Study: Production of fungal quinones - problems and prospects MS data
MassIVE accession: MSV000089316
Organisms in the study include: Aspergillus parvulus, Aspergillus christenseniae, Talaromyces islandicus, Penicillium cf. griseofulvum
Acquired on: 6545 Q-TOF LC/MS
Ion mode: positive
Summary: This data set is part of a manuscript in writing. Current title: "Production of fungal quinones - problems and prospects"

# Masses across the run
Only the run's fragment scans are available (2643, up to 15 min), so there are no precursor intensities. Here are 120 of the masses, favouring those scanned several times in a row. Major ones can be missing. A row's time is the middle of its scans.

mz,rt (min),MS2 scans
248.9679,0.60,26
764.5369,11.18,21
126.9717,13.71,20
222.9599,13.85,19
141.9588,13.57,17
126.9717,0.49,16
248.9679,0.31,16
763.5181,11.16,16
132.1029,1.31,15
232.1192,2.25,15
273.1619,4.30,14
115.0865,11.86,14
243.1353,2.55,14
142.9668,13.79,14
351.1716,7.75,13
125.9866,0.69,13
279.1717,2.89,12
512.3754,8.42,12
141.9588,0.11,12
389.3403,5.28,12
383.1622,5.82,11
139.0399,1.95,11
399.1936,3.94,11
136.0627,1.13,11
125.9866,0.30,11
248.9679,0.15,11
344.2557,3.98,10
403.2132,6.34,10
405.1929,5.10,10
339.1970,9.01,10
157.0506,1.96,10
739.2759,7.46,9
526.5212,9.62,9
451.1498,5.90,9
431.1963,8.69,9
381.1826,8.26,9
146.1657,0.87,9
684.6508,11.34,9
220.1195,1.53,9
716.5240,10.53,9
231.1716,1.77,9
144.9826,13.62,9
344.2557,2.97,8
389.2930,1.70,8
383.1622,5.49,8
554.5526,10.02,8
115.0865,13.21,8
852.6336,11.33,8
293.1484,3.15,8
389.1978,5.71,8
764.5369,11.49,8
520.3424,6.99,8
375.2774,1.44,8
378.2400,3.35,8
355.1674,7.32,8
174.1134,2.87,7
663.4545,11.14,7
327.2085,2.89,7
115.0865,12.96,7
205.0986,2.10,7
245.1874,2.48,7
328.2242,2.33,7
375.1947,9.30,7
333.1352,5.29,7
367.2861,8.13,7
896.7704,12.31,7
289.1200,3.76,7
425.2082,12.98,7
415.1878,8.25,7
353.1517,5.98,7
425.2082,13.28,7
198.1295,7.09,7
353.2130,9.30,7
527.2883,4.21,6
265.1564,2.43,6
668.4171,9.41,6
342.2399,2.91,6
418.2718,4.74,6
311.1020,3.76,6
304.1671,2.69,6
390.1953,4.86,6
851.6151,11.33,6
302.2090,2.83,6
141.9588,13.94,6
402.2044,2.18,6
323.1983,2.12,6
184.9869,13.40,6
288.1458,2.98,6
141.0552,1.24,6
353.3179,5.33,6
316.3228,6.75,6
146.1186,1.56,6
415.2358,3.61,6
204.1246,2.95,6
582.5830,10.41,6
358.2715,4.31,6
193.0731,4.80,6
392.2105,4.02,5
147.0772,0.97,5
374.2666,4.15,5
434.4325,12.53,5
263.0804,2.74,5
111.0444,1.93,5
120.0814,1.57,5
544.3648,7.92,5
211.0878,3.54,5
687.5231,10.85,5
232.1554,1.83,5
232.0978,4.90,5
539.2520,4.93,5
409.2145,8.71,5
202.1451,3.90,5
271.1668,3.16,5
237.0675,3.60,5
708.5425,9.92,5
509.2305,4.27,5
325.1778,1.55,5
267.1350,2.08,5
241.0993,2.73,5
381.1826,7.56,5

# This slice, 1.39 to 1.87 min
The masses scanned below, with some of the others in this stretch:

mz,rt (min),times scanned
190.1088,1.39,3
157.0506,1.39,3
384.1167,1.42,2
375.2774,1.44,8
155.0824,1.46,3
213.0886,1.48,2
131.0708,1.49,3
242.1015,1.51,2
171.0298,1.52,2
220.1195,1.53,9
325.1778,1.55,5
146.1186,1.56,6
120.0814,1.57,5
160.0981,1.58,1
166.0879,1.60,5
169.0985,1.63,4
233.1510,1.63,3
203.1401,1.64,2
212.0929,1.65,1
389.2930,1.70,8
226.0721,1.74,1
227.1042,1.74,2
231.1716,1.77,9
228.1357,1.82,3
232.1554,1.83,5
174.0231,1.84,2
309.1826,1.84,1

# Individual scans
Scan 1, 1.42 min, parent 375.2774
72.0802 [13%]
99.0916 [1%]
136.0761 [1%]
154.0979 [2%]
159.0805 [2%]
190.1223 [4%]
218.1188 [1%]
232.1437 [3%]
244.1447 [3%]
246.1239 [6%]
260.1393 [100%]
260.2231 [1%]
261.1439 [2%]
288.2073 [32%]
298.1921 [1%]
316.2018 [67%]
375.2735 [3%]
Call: Tentative composition C21H35N4O2+.
Annotated peaks:
375.2735: C21H35N4O2+ precursor
316.2018: C18H26N3O2+ (loss of C3H9N)
288.2073: C17H26N3O+ (loss of C4H9NO)
260.1393: C14H18N3O2+
246.1239: C13H16N3O2+
190.1223: C12H16NO+
72.0802: C4H10N+

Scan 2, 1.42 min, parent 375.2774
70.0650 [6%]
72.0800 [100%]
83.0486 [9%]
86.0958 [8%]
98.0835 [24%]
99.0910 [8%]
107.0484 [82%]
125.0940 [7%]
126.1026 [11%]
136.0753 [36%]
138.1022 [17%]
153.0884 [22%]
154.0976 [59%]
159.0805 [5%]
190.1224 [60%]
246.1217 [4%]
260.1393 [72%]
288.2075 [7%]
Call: Tentative composition C21H35N4O2+. This scan alone may not settle the call.
Annotated peaks:
260.1393: C14H18N3O2+
246.1217: C13H16N3O2+
190.1224: C12H16NO+
159.0805: C11H11O+
154.0976: C7H12N3O+
153.0884: C7H11N3O+•
138.1022: C7H12N3+
136.0753: C8H10NO+
126.1026: C6H12N3+
107.0484: C7H7O+
99.0910: C5H11N2+
86.0958: C5H12N+
83.0486: C5H7O+
72.0800: C4H10N+
70.0650: C4H8N+

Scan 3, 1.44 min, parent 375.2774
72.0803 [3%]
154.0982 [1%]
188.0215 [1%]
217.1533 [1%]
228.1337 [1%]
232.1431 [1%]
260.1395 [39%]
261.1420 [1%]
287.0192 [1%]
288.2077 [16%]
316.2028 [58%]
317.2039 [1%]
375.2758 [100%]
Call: Tentative composition C21H35N4O2+.
Annotated peaks:
375.2758: C21H35N4O2+ precursor
316.2028: C18H26N3O2+ (loss of C3H9N)
260.1395: C14H18N3O2+
72.0803: C4H10N+

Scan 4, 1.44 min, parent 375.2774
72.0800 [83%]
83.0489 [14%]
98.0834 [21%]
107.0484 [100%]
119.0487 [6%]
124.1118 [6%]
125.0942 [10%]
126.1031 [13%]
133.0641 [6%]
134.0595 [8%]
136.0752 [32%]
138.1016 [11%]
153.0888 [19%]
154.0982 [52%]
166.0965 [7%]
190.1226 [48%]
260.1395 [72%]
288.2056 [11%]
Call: Tentative composition C21H35N4O2+. This scan alone may not settle the call.
Annotated peaks:
288.2056: C17H26N3O+ (loss of C4H9NO)
260.1395: C14H18N3O2+
190.1226: C12H16NO+
166.0965: C8H12N3O+
153.0888: C7H11N3O+•
138.1016: C7H12N3+
136.0752: C8H10NO+
134.0595: C8H8NO+
133.0641: C9H9O+
126.1031: C6H12N3+
124.1118: C8H14N+
119.0487: C8H7O+
107.0484: C7H7O+
83.0489: C5H7O+
72.0800: C4H10N+

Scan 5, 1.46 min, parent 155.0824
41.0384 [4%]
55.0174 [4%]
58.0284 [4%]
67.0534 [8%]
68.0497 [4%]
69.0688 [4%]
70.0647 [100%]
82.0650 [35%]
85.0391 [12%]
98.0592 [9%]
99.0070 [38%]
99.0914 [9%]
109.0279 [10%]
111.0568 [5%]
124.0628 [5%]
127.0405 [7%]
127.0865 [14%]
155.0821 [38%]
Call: Likely Cyclo-prolylglycine, O=C1NCC(=O)N2CCCC12 or a close isomer (C7H10N2O2, [M+H]+).
Annotated peaks:
155.0821: C7H11N2O2+ precursor
127.0865: C6H11N2O+ (loss of CO)
109.0279: C6H5O2+ (loss of CH6N2)
99.0914: C5H11N2+ (loss of C2O2)
98.0592: C5H8NO+ (loss of C2H3NO)
85.0391: C3H5N2O+ (loss of C4H6O)
82.0650: C5H8N+ (loss of C2H3NO2)
70.0647: C4H8N+ (loss of C3H3NO2)
67.0534: C5H7+ (loss of C2H4N2O2)
41.0384: C3H5+

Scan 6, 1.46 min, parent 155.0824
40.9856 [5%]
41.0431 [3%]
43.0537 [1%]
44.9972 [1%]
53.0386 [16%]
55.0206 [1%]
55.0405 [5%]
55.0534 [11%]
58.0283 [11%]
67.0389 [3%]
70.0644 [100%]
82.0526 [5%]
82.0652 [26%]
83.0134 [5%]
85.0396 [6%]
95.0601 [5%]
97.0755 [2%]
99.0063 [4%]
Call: Likely formula C7H10N2O2 ([M+H]+, ion C7H11N2O2+). This scan alone may not settle the call.
Chance of each structure for C7H10N2O2 [M+H]+:
Cyclo-prolylglycine, O=C1NCC(=O)N2CCCC12 0.35
3-prop-2-enylpiperazine-2,5-dione, C=CCC1NC(=O)CNC1=O 0.13
3-propan-2-ylidenepiperazine-2,5-dione, CC(C)=C1NC(=O)CNC1=O 0.06
6,7,8,8a-tetrahydro-4H-pyrrolo[1,2-a]pyrazine-1,3-dione, O=C1CN2CCCC2C(=O)N1 0.03
other 0.43
Annotated peaks:
95.0601: C5H7N2+ (loss of C2H4O2)
85.0396: C3H5N2O+ (loss of C4H6O)
83.0134: C4H3O2+ (loss of C3H8N2)
82.0652: C5H8N+ (loss of C2H3NO2)
70.0644: C4H8N+ (loss of C3H3NO2)
58.0283: C2H4NO+ (loss of C5H7NO)
55.0534: C4H7+
53.0386: C4H5+

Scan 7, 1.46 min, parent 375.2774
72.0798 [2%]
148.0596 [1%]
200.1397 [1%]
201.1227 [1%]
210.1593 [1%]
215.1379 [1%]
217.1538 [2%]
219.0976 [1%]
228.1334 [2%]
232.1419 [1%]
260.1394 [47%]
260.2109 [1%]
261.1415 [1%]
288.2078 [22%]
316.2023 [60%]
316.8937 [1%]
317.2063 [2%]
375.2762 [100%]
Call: Tentative composition C21H35N4O2+.
Annotated peaks:
375.2762: C21H35N4O2+ precursor
316.2023: C18H26N3O2+ (loss of C3H9N)
260.1394: C14H18N3O2+

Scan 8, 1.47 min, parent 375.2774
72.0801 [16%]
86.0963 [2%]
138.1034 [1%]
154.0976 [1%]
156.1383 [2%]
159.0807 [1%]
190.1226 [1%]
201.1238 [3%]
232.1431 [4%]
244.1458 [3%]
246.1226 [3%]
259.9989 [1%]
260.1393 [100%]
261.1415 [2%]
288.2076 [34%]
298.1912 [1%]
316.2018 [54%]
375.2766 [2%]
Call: Tentative composition C21H35N4O2+.
Annotated peaks:
375.2766: C21H35N4O2+ precursor
316.2018: C18H26N3O2+ (loss of C3H9N)
260.1393: C14H18N3O2+
232.1431: C13H18N3O+
72.0801: C4H10N+

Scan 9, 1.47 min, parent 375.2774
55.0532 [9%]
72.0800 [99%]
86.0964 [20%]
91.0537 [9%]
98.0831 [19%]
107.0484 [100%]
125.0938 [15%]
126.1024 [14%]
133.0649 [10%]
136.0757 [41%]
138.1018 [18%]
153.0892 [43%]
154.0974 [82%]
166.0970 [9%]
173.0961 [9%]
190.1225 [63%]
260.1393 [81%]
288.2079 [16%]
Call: Tentative composition C21H35N4O2+. This scan alone may not settle the call.
Annotated peaks:
260.1393: C14H18N3O2+
190.1225: C12H16NO+
173.0961: C12H13O+
166.0970: C8H12N3O+
154.0974: C7H12N3O+
153.0892: C7H11N3O+•
138.1018: C7H12N3+
136.0757: C8H10NO+
133.0649: C9H9O+
126.1024: C6H12N3+
107.0484: C7H7O+
91.0537: C7H7+
86.0964: C5H12N+
72.0800: C4H10N+
55.0532: C4H7+

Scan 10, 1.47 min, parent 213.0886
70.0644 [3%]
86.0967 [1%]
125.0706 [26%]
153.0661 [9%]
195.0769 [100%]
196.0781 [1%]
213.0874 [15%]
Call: Tentatively O=C(O)CC1NC(=O)C2CCCN2C1=O or a related isomer (C9H12N2O4, [M+H]+). Class: Carboxylic acids and derivatives.
Annotated peaks:
213.0874: C9H13N2O4+ precursor
195.0769: C9H11N2O3+ (loss of H2O)
153.0661: C7H9N2O2+ (loss of C2H4O2)
125.0706: C6H9N2O+ (loss of C3H4O3)

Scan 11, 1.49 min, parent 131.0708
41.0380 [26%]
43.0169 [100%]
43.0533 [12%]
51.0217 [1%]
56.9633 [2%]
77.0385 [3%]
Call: [M+H]+ of C6H10O3, probably Mevalolactone, CC1(O)CCOC(=O)C1.
Chance of each structure for C6H10O3 [M+H]+:
Mevalolactone, CC1(O)CCOC(=O)C1 0.76
3-oxobutan-2-yl acetate, CC(=O)OC(C)C(C)=O 0.06
3-Oxohexanoic acid, CCCC(=O)CC(=O)O 0.05
other 0.13
Annotated peaks:
43.0533: C3H7+ (loss of C3H4O3)
43.0169: C2H3O+ (loss of C4H8O2)
41.0380: C3H5+ (loss of C3H6O3)

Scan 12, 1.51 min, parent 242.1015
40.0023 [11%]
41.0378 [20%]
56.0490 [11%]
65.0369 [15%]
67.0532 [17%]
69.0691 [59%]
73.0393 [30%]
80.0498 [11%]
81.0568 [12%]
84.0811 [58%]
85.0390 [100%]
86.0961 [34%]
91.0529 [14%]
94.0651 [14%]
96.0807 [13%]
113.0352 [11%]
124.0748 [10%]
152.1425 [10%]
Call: Composition C9H17NNaO5+; not identified further. This scan alone may not settle the call.
Annotated peaks:
124.0748: C7H10NO+
96.0807: C6H10N+
94.0651: C6H8N+
91.0529: C7H7+
86.0961: C5H12N+
84.0811: C5H10N+
80.0498: C5H6N+
69.0691: C5H9+
67.0532: C5H7+
56.0490: C3H6N+
41.0378: C3H5+

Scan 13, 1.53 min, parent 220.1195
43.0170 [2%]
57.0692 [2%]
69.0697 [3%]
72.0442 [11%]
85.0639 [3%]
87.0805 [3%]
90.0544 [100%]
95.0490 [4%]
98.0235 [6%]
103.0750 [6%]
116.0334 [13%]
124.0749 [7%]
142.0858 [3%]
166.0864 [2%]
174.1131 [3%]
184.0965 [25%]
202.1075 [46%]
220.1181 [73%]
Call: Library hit: pantothenic acid; C9H17NO5; [M+H]+; CC(C)(CO)C(O)C(=O)NCCC(=O)O.
Annotated peaks:
220.1181: C9H18NO5+ precursor
202.1075: C9H16NO4+ (loss of H2O)
184.0965: C9H14NO3+ (loss of 2 H2O)
174.1131: C8H16NO3+ (loss of CH2O2)
166.0864: C9H12NO2+ (loss of 3 H2O)
142.0858: C7H12NO2+ (loss of C2H6O3)
124.0749: C7H10NO+
116.0334: C4H6NO3+ (piece *C(=O)NCCC(=O)O)
103.0750: C5H11O2+ (piece *C(O)C(C)(C)CO)
98.0235: C4H4NO2+
95.0490: C6H7O+
90.0544: C3H8NO2+
87.0805: C5H11O+
85.0639: C5H9O+
72.0442: C3H6NO+
69.0697: C5H9+
57.0692: C4H9+

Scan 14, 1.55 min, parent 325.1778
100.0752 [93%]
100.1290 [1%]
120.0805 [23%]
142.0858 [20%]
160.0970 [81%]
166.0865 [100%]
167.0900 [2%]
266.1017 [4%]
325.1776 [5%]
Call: Likely formula C16H25N2O5 ([M]+, ion C16H25N2O5+). This scan alone may not settle the call.
Chance of each structure for C16H25N2O5 [M]+:
C[N+](C)(C)CC(O)CC(=O)NC(Cc1ccc(O)cc1)C(=O)O (in silico) 0.20
other 0.80
Annotated peaks:
325.1776: C16H25N2O5+ precursor
266.1017: C13H16NO5+ (loss of C3H9N)
166.0865: C9H12NO2+
160.0970: C7H14NO3+
142.0858: C7H12NO2+
120.0805: C8H10N+
100.0752: C5H10NO+

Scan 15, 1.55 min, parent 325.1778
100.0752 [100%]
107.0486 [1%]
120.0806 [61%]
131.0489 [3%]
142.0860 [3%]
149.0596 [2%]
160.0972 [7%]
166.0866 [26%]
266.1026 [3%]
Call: Likely formula C16H25N2O5 ([M]+, ion C16H25N2O5+). This scan alone may not settle the call.
Chance of each structure for C16H25N2O5 [M]+:
C[N+](C)(C)CC(O)CC(=O)NC(Cc1ccc(O)cc1)C(=O)O (in silico) 0.20
other 0.80
Annotated peaks:
166.0866: C9H12NO2+
160.0972: C7H14NO3+
120.0806: C8H10N+
100.0752: C5H10NO+

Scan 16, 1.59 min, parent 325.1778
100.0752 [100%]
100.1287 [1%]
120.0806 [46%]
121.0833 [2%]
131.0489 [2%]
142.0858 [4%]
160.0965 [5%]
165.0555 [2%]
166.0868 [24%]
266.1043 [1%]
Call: Likely formula C16H25N2O5 ([M]+, ion C16H25N2O5+). Class: Carboxylic acids and derivatives. This scan alone may not settle the call.
Chance of each structure for C16H25N2O5 [M]+:
C[N+](C)(C)CC(O)CC(=O)NC(Cc1ccc(O)cc1)C(=O)O (in silico) 0.20
other 0.80
Annotated peaks:
166.0868: C9H12NO2+
160.0965: C7H14NO3+
142.0858: C7H12NO2+
120.0806: C8H10N+
100.0752: C5H10NO+

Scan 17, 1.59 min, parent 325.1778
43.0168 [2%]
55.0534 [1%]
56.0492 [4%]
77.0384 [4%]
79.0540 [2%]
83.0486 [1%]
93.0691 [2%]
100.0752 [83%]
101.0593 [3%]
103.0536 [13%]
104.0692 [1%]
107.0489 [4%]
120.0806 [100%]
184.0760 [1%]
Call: Likely formula C16H25N2O5 ([M]+, ion C16H25N2O5+). This scan alone may not settle the call.
Chance of each structure for C16H25N2O5 [M]+:
C[N+](C)(C)CC(O)CC(=O)NC(Cc1ccc(O)cc1)C(=O)O (in silico) 0.20
other 0.80
Annotated peaks:
120.0806: C8H10N+
103.0536: C8H7+
100.0752: C5H10NO+
56.0492: C3H6N+

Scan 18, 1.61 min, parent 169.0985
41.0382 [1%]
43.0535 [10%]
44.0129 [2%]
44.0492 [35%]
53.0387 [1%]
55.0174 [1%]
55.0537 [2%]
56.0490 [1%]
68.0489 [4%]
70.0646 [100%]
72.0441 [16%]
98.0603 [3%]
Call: [M+H]+ of C8H12N2O2; best candidate, uncertain: Cyclo(-Ala-Pro), CC1N=C(O)C2CCCN2C1=O.
Chance of each structure for C8H12N2O2 [M+H]+:
Cyclo(-Ala-Pro), CC1N=C(O)C2CCCN2C1=O 0.66
other 0.34
Annotated peaks:
72.0441: C3H6NO+ (loss of C5H7NO)
70.0646: C4H8N+ (loss of C4H5NO2)
68.0489: C4H6N+
44.0492: C2H6N+
43.0535: C3H7+

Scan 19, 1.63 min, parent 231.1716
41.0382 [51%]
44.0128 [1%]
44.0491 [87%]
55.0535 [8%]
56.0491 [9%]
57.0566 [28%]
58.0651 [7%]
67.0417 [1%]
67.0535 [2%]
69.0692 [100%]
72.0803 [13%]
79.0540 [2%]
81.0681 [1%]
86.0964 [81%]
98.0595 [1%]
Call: Likely formula C11H22N2O3 ([M+H]+, ion C11H23N2O3+).
Annotated peaks:
86.0964: C5H12N+
72.0803: C4H10N+
69.0692: C5H9+
58.0651: C3H8N+
56.0491: C3H6N+
55.0535: C4H7+
44.0491: C2H6N+
41.0382: C3H5+

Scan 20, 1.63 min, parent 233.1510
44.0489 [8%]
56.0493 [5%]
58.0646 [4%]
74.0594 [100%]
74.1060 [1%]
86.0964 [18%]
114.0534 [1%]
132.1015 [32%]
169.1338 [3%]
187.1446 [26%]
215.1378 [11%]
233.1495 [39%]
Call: Likely formula C10H20N2O4 ([M+H]+, ion C10H21N2O4+).
Annotated peaks:
233.1495: C10H21N2O4+ precursor
215.1378: C10H19N2O3+ (loss of H2O)
187.1446: C9H19N2O2+ (loss of CH2O2)
132.1015: C6H14NO2+
86.0964: C5H12N+
74.0594: C3H8NO+
56.0493: C3H6N+
44.0489: C2H6N+

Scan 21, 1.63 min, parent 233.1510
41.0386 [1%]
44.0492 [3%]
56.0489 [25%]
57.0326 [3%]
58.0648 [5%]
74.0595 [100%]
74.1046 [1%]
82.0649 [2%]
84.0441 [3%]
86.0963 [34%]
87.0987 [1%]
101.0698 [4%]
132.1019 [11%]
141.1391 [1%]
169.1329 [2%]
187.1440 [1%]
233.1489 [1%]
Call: Likely formula C10H20N2O4 ([M+H]+, ion C10H21N2O4+).
Annotated peaks:
233.1489: C10H21N2O4+ precursor
132.1019: C6H14NO2+
101.0698: C4H9N2O+
86.0963: C5H12N+
74.0595: C3H8NO+
58.0648: C3H8N+
56.0489: C3H6N+

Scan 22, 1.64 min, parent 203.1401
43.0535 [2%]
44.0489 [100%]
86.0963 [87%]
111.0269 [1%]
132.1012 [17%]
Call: Tentatively Ala-Leu, CC(C)CC(NC(=O)C(C)N)C(=O)O or a related isomer (C9H18N2O3, [M+H]+).
Annotated peaks:
132.1012: C6H14NO2+ (loss of C3H5NO)
86.0963: C5H12N+
44.0489: C2H6N+

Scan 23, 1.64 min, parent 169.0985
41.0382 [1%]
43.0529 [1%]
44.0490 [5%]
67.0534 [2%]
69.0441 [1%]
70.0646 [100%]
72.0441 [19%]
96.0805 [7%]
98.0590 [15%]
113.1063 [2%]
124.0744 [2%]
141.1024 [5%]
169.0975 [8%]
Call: [M+H]+ of C8H12N2O2; best candidate, uncertain: Cyclo(-Ala-Pro), CC1N=C(O)C2CCCN2C1=O.
Chance of each structure for C8H12N2O2 [M+H]+:
Cyclo(-Ala-Pro), CC1N=C(O)C2CCCN2C1=O 0.67
other 0.33
Annotated peaks:
169.0975: C8H13N2O2+ precursor
141.1024: C7H13N2O+ (loss of CO)
98.0590: C5H8NO+ (loss of C3H5NO)
96.0805: C6H10N+ (loss of C2H3NO2)
72.0441: C3H6NO+ (loss of C5H7NO)
70.0646: C4H8N+ (loss of C4H5NO2)
44.0490: C2H6N+

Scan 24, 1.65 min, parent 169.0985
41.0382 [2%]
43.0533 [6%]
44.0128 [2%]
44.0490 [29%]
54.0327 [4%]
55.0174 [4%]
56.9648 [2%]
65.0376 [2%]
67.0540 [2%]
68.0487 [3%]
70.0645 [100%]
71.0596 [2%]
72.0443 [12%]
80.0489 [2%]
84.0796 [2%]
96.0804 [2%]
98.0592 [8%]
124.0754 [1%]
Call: [M+H]+ of C8H12N2O2; best candidate, uncertain: Cyclo(-Ala-Pro), CC1N=C(O)C2CCCN2C1=O.
Chance of each structure for C8H12N2O2 [M+H]+:
Cyclo(-Ala-Pro), CC1N=C(O)C2CCCN2C1=O 0.65
other 0.35
Annotated peaks:
98.0592: C5H8NO+ (loss of C3H5NO)
72.0443: C3H6NO+ (loss of C5H7NO)
70.0645: C4H8N+ (loss of C4H5NO2)
55.0174: C3H3O+
44.0490: C2H6N+
43.0533: C3H7+

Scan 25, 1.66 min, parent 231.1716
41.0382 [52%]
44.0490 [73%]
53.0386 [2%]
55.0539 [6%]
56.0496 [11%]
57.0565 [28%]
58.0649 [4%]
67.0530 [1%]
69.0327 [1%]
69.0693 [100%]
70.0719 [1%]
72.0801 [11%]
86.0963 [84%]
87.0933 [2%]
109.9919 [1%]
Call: Likely formula C11H22N2O3 ([M+H]+, ion C11H23N2O3+).
Annotated peaks:
86.0963: C5H12N+
72.0801: C4H10N+
69.0693: C5H9+
58.0649: C3H8N+
56.0496: C3H6N+
55.0539: C4H7+
44.0490: C2H6N+
41.0382: C3H5+

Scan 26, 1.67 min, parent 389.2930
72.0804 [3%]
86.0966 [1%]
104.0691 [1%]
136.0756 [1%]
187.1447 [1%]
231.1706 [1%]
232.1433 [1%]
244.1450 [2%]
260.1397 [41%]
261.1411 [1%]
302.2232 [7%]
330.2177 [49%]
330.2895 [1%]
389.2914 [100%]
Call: Tentative composition C22H37N4O2+.
Annotated peaks:
389.2914: C22H37N4O2+ precursor
330.2177: C19H28N3O2+ (loss of C3H9N)
260.1397: C14H18N3O2+
72.0804: C4H10N+

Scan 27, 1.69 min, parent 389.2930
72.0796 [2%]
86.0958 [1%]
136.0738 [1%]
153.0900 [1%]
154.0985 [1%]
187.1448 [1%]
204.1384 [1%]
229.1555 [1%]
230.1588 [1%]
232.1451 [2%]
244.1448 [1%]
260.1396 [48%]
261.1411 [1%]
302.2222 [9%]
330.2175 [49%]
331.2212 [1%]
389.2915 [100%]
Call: Tentative composition C22H37N4O2+.
Annotated peaks:
389.2915: C22H37N4O2+ precursor
330.2175: C19H28N3O2+ (loss of C3H9N)
302.2222: C18H28N3O+ (loss of C4H9NO)
260.1396: C14H18N3O2+

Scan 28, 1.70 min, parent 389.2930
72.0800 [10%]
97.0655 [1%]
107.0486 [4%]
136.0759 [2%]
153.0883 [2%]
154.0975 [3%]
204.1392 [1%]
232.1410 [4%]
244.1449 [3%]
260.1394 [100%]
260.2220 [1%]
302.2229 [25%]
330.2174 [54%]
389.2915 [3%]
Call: Tentative composition C22H37N4O2+.
Annotated peaks:
389.2915: C22H37N4O2+ precursor
330.2174: C19H28N3O2+ (loss of C3H9N)
302.2229: C18H28N3O+ (loss of C4H9NO)
260.1394: C14H18N3O2+
107.0486: C7H7O+
72.0800: C4H10N+

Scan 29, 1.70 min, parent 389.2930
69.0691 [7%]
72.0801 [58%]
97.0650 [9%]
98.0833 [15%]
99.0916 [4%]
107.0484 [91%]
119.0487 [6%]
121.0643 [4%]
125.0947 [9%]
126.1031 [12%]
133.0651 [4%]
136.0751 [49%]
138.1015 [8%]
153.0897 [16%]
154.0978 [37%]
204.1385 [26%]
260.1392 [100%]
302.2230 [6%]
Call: Tentative composition C22H37N4O2+. This scan alone may not settle the call.
Annotated peaks:
302.2230: C18H28N3O+ (loss of C4H9NO)
260.1392: C14H18N3O2+
204.1385: C13H18NO+
154.0978: C7H12N3O+
153.0897: C9H13O2+
138.1015: C7H12N3+
136.0751: C8H10NO+
126.1031: C6H12N3+
119.0487: C8H7O+
107.0484: C7H7O+
99.0916: C5H11N2+
97.0650: C6H9O+
72.0801: C4H10N+
69.0691: C5H9+

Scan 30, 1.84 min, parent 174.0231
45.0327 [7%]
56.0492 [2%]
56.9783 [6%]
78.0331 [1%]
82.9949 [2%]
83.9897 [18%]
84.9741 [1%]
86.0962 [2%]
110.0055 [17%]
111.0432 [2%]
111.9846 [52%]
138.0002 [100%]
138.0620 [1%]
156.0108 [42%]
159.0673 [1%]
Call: [M+H]+ of C6H7NO3S, probably 2-(1-hydroxyethyl)-1,3-thiazole-4-carboxylic acid, CC(O)c1nc(C(=O)O)cs1.
Chance of each structure for C6H7NO3S [M+H]+:
2-(1-hydroxyethyl)-1,3-thiazole-4-carboxylic acid, CC(O)c1nc(C(=O)O)cs1 0.77
other 0.23
Annotated peaks:
156.0108: C6H6NO2S+ (loss of H2O)
138.0002: C6H4NOS+ (loss of 2 H2O)
111.9846: C4H2NOS+ (loss of C2H6O2)
110.0055: C5H4NS+ (loss of CH2O2 + H2O)
83.9897: C3H2NS+ (loss of C3H6O3)
56.9783: C2HS+
45.0327: C2H5O+

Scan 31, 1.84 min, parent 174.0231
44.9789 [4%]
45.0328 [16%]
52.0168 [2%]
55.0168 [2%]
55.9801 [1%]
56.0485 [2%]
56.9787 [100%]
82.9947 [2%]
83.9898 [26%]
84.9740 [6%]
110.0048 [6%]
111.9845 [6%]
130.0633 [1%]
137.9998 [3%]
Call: [M+H]+ of C6H7NO3S, probably 2-(1-hydroxyethyl)-1,3-thiazole-4-carboxylic acid, CC(O)c1nc(C(=O)O)cs1.
Chance of each structure for C6H7NO3S [M+H]+:
2-(1-hydroxyethyl)-1,3-thiazole-4-carboxylic acid, CC(O)c1nc(C(=O)O)cs1 0.72
other 0.28
Annotated peaks:
111.9845: C4H2NOS+ (loss of C2H6O2)
110.0048: C5H4NS+ (loss of CH2O2 + H2O)
84.9740: C3HOS+ (loss of C3H7NO2)
83.9898: C3H2NS+ (loss of C3H6O3)
56.9787: C2HS+
45.0328: C2H5O+
44.9789: CHS+

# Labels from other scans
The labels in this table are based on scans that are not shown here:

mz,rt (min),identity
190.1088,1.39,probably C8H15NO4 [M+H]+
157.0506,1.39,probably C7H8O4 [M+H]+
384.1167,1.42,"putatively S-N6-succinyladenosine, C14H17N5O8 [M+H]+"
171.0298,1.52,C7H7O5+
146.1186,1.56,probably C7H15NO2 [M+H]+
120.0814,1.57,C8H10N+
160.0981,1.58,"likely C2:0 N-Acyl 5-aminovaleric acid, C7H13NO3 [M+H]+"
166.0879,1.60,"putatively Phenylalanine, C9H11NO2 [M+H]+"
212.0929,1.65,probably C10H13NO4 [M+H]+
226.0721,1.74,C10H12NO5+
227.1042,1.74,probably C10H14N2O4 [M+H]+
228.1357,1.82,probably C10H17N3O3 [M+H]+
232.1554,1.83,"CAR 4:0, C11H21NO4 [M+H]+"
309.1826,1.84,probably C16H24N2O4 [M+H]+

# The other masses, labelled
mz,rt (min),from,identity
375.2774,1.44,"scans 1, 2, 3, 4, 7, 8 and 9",tentatively C21H35N4O2+
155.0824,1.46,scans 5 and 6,"likely Cyclo-prolylglycine or an isomer, C7H10N2O2 [M+H]+"
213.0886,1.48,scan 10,"tentatively O=C(O)CC1NC(=O)C2CCCN2C1=O or an isomer, C9H12N2O4 [M+H]+"
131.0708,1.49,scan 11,"likely Mevalolactone, C6H10O3 [M+H]+"
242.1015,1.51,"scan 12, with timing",probably [M+Na]+ of the molecule that gives 220.1195 (putatively pantothenic acid)
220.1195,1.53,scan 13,"putatively pantothenic acid, C9H17NO5 [M+H]+"
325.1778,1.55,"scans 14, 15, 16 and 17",probably C16H25N2O5 [M]+
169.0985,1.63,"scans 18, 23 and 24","tentatively Cyclo(-Ala-Pro), C8H12N2O2 [M+H]+"
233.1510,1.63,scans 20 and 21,probably C10H20N2O4 [M+H]+
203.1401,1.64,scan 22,"tentatively Ala-Leu or an isomer, C9H18N2O3 [M+H]+"
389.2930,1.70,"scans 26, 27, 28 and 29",tentatively C22H37N4O2+
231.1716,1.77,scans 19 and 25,probably C11H22N2O3 [M+H]+
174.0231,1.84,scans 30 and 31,"likely 2-(1-hydroxyethyl)-1,3-thiazole-4-carboxylic acid, C6H7NO3S [M+H]+"

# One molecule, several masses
- At 1.53 min, 2 masses probably come from one molecule, putatively pantothenic acid (C9H17NO5): 220.1195 [M+H]+ and 242.1015 [M+Na]+.